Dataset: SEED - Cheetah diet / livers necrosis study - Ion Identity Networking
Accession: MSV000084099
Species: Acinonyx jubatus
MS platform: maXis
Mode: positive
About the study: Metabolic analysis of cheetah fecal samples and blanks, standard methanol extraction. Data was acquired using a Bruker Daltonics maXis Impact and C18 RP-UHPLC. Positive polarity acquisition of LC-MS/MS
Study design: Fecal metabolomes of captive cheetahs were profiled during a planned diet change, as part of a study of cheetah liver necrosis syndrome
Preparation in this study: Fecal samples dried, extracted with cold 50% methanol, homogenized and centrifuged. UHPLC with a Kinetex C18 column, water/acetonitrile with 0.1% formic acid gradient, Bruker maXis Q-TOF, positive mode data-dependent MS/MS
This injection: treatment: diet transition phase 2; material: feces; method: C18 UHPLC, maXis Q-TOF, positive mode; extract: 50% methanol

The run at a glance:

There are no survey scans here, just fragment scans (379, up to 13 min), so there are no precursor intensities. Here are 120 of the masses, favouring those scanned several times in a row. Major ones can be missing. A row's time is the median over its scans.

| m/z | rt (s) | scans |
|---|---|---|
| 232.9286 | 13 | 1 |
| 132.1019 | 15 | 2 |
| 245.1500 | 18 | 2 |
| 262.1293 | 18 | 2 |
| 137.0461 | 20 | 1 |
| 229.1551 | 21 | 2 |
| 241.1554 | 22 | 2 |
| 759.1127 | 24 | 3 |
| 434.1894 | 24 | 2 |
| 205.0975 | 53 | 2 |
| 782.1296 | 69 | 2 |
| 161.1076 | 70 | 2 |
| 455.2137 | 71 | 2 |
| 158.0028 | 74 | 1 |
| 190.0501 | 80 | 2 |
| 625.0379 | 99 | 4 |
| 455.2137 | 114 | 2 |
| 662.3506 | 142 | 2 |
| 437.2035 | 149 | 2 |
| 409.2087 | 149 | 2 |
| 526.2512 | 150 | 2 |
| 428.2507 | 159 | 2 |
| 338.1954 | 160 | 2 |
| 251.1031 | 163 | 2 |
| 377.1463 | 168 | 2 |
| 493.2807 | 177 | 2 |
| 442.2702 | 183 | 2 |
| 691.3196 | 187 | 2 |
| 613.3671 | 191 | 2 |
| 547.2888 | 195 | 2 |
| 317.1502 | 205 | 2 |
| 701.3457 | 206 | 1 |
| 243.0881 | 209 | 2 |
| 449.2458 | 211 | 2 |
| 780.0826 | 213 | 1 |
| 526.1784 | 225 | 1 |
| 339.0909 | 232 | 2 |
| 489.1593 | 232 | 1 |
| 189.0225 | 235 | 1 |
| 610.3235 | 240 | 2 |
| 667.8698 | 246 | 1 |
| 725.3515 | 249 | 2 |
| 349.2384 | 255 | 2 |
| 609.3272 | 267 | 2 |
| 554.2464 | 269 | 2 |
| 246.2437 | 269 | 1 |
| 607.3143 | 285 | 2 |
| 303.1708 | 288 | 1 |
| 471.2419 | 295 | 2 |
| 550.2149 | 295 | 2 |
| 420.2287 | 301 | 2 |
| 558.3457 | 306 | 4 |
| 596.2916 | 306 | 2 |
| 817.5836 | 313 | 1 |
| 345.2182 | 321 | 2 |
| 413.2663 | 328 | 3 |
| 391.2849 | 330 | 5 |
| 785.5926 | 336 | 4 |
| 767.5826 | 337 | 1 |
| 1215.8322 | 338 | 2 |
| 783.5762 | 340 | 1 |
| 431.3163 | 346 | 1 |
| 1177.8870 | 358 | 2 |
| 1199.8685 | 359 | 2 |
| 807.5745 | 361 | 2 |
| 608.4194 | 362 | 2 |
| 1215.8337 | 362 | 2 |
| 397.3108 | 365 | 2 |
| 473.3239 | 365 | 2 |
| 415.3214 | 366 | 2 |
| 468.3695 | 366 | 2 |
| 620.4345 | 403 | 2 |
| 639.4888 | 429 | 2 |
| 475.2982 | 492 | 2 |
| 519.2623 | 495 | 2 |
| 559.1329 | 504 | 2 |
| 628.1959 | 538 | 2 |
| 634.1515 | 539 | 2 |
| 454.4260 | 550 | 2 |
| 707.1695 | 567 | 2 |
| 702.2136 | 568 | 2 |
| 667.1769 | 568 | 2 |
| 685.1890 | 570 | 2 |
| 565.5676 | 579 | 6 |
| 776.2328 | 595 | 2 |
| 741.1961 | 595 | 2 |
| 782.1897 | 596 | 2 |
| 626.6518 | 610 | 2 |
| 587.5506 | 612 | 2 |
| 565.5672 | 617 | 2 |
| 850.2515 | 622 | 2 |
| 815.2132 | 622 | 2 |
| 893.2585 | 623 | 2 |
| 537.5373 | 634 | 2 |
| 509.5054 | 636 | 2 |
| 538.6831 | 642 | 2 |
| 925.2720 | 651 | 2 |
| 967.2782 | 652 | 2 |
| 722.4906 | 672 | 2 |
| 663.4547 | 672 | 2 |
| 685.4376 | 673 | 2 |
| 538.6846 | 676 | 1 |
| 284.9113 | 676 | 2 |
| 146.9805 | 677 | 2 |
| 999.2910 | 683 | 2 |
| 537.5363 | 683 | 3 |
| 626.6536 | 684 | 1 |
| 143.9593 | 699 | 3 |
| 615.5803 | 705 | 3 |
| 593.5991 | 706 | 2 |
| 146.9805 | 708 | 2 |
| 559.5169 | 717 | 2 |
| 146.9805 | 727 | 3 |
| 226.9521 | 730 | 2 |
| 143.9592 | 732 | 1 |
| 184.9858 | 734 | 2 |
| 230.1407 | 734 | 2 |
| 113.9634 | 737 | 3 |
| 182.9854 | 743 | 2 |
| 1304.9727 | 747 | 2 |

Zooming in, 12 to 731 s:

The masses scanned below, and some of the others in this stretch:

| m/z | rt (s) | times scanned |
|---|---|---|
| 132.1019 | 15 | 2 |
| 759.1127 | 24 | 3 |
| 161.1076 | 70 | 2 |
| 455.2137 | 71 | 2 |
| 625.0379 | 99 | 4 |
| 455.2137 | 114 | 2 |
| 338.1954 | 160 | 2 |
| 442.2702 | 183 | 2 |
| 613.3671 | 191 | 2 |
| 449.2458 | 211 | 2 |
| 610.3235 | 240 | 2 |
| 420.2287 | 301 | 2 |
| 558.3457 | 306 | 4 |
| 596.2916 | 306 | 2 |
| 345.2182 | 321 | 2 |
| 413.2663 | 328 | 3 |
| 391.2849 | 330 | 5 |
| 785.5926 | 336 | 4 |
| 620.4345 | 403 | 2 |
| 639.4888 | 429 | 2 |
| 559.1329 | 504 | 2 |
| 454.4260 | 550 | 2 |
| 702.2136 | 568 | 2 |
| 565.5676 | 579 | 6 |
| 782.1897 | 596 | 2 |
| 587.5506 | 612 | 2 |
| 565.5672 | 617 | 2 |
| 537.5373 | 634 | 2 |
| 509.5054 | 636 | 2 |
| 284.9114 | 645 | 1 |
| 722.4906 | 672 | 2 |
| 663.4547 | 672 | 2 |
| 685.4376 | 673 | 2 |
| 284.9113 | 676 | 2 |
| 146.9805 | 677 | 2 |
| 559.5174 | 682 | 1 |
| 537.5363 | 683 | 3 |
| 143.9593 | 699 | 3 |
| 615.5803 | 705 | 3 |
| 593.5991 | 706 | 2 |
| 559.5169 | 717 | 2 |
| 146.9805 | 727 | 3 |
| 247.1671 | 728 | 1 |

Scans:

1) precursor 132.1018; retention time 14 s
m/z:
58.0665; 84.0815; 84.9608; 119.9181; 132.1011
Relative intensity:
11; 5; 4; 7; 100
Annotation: Ion formula C6H14NO2+; adduct and structure open. This scan alone may not settle the call.

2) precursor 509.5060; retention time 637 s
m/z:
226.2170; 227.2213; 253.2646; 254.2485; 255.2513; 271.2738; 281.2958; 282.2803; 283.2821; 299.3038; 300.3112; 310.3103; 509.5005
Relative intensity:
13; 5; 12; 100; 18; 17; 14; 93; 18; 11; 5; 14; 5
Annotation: [M+H]+ of C32H64N2O2; a weak lead is N-[2-(tetradecanoylamino)ethyl]hexadecanamide, CCCCCCCCCCCCCCCC(=O)NCCNC(=O)CCCCCCCCCCCCC or something close to it. Likely class: Fatty Acyls.
Peak assignments: 509.5005 = C32H65N2O2+ precursor | 310.3103 = C20H40NO+ | 282.2803 = C18H36NO+ | 281.2958 = C18H37N2+ | 271.2738 = C16H35N2O+ | 254.2485 = C16H32NO+ | 253.2646 = C16H33N2+ | 226.2170 = C14H28NO+

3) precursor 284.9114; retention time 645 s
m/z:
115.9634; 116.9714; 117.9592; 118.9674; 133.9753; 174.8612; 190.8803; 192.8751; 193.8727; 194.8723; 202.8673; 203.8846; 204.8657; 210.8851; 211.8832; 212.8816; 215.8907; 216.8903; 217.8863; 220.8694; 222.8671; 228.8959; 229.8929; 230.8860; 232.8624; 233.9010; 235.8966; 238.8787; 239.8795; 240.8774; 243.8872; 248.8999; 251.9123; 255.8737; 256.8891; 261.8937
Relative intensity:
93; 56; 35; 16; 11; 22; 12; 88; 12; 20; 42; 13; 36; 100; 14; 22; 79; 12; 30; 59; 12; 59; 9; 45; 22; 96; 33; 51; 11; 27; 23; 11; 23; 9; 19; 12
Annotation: Reads as inorganic or metal-containing ion.

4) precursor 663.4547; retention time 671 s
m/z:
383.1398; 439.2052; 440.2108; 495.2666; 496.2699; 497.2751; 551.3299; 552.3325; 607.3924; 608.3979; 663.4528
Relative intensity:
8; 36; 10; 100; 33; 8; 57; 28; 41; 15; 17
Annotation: Level 2: Tris(2,4-di-tert-butylphenyl)phosphate | C42H63O4P | [M+H]+ | CC(C)(C)c1ccc(OP(=O)(Oc2ccc(C(C)(C)C)cc2C(C)(C)C)Oc2ccc(C(C)(C)C)cc2C(C)(C)C)c(C(C)(C)C)c1. Belongs to Organic acids and derivatives > Organic phosphoric acids and derivatives.
Peak assignments: 663.4528 = C42H64O4P+ precursor | 607.3924 = C38H56O4P+ loss of C4H8 | 551.3299 = C34H48O4P+ | 495.2666 = C30H40O4P+ | 439.2052 = C26H32O4P+ | 383.1398 = C22H24O4P+

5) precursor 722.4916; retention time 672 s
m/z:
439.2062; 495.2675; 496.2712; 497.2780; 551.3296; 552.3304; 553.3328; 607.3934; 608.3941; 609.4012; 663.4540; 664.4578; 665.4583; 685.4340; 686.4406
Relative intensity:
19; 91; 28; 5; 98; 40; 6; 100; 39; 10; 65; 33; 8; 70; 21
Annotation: Unassigned.

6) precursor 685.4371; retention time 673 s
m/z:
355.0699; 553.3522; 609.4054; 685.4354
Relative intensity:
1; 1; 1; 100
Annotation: Elutes with scan 4, and the two masses fit one molecule, C42H63O4P, as [M+H]+ there and [M+Na]+ here. So this ion is probably C42H63NaO4P+.

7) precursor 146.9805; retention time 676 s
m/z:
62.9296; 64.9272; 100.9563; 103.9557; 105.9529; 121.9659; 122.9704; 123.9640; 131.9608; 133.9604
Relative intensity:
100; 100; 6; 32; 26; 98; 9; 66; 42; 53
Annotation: Reads as inorganic or metal-containing ion.

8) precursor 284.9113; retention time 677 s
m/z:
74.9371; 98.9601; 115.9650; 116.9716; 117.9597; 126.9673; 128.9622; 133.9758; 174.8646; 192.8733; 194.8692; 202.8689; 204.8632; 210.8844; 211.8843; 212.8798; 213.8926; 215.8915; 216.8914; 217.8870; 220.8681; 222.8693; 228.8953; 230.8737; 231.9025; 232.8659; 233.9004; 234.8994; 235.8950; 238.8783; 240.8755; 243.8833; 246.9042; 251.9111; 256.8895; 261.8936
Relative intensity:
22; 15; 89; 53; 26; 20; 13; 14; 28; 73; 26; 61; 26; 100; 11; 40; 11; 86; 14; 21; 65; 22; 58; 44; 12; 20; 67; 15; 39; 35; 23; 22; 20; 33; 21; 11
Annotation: Reads as inorganic or metal-containing ion.

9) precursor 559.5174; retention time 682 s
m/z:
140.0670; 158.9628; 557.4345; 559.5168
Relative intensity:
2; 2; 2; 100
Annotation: Reads as inorganic or metal-containing ion. This scan alone may not settle the call.

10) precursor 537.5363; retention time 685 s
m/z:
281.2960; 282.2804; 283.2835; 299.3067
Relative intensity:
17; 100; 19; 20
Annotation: [M+H]+ of C34H68N2O2; a weak lead is N-[2-(hexadecanoylamino)ethyl]hexadecanamide, CCCCCCCCCCCCCCCC(=O)NCCNC(=O)CCCCCCCCCCCCCCC or something close to it. Likely class: Fatty Acyls.
Peak assignments: 299.3067 = C18H39N2O+ | 282.2804 = C18H36NO+ | 281.2960 = C18H37N2+

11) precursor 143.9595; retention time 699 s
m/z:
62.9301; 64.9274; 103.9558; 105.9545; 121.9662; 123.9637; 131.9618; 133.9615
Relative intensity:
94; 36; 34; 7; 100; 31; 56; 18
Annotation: Reads as inorganic or metal-containing ion.

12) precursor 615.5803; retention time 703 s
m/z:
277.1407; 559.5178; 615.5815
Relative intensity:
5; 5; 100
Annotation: Reads as inorganic or metal-containing ion. This scan alone may not settle the call.

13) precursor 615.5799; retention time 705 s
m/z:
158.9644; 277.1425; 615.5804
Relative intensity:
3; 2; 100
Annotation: Reads as inorganic or metal-containing ion. This scan alone may not settle the call.

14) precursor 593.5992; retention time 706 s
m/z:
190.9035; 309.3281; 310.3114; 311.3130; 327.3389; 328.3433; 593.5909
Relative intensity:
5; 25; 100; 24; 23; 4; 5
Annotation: Ion formula probably C38H77N2O2+. This spectrum alone may not be enough to confirm it.
Peak assignments: 310.3114 = C20H40NO+
Candidates for C38H76N2O2 [M+H]+, with the chance of each: 0.52 CCCCCCCCCCCCCCCCCC(=O)NCCNC(=O)CCCCCCCCCCCCCCCCC | 0.03 N-(2-aminoethyl)-N-octadecanoyloctadecanamide, CCCCCCCCCCCCCCCCCC(=O)N(CCN)C(=O)CCCCCCCCCCCCCCCCC | 0.45 something else

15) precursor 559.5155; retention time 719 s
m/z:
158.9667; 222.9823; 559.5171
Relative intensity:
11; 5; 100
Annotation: Reads as inorganic or metal-containing ion. This scan alone may not settle the call.

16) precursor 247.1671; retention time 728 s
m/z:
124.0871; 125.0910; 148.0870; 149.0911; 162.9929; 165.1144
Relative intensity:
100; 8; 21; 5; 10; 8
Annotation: Ion formula probably C12H19N6+.
Peak assignments: 165.1144 = C8H13N4+ loss of C4H6N2 | 148.0870 = C8H10N3+ loss of C4H9N3 | 124.0871 = C6H10N3+

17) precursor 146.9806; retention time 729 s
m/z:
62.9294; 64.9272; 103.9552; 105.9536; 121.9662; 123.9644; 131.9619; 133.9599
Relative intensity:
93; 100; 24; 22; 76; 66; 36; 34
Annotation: Reads as inorganic or metal-containing ion.

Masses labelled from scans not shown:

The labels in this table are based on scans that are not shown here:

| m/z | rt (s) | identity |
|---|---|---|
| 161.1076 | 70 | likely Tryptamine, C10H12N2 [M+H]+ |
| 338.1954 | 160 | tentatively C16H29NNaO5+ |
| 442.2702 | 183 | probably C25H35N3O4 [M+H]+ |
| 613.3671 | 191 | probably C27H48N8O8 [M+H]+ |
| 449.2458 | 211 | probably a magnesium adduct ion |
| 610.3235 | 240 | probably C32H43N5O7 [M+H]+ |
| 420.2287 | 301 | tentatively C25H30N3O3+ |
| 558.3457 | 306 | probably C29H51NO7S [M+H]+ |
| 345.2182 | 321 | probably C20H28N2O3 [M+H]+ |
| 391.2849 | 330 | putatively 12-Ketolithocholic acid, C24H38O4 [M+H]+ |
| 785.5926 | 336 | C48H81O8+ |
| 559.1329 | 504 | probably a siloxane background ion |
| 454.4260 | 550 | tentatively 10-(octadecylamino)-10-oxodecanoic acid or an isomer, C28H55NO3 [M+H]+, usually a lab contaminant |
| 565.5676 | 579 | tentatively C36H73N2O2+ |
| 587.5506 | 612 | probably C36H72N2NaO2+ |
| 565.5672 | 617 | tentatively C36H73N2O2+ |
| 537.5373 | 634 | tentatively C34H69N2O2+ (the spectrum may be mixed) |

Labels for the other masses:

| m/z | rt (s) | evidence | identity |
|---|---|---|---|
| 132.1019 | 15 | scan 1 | probably C6H14NO2+ |
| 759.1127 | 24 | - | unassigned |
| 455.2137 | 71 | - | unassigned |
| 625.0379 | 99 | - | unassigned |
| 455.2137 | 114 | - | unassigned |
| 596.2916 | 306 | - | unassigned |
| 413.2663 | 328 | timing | probably [M+Na]+ of the molecule that gives 391.2849 (putatively 12-Ketolithocholic acid) |
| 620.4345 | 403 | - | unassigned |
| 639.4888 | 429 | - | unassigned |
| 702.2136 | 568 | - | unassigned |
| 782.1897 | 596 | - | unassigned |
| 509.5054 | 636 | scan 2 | tentatively N-[2-(tetradecanoylamino)ethyl]hexadecanamide or an isomer, C32H64N2O2 [M+H]+, usually a lab contaminant |
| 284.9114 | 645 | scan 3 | probably an inorganic or metal-containing ion |
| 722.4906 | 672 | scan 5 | unassigned |
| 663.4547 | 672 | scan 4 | putatively Tris(2,4-di-tert-butylphenyl)phosphate, C42H63O4P [M+H]+, usually a lab contaminant |
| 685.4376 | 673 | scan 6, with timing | probably [M+Na]+ of the molecule that gives 663.4547 (putatively Tris(2,4-di-tert-butylphenyl)phosphate), usually a lab contaminant |
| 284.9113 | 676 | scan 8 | probably an inorganic or metal-containing ion |
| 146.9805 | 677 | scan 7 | probably an inorganic or metal-containing ion |
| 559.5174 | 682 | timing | probably [M+Na]+ of the molecule that gives 537.5363 (tentatively N-[2-(hexadecanoylamino)ethyl]hexadecanamide or an isomer), usually a lab contaminant |
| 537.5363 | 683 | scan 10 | tentatively N-[2-(hexadecanoylamino)ethyl]hexadecanamide or an isomer, C34H68N2O2 [M+H]+, usually a lab contaminant |
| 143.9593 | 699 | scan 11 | probably an inorganic or metal-containing ion |
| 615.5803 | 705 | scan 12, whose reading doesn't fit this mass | unassigned |
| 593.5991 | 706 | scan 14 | tentatively C38H77N2O2+ |
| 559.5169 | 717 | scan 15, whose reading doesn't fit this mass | unassigned |
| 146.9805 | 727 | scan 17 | probably an inorganic or metal-containing ion |
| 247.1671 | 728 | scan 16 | tentatively C12H19N6+ |

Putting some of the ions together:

- At 330 s, 2 masses probably come from one molecule, putatively 12-Ketolithocholic acid (C24H38O4): 391.2849 [M+H]+ and 413.2663 [M+Na]+.
- At 672 s, 2 masses probably come from one molecule, putatively Tris(2,4-di-tert-butylphenyl)phosphate (C42H63O4P), usually a lab contaminant: 663.4547 [M+H]+ and 685.4376 [M+Na]+.
- At 683 s, 2 masses probably come from one molecule, tentatively N-[2-(hexadecanoylamino)ethyl]hexadecanamide or an isomer (C34H68N2O2), usually a lab contaminant: 537.5363 [M+H]+ and 559.5174 [M+Na]+.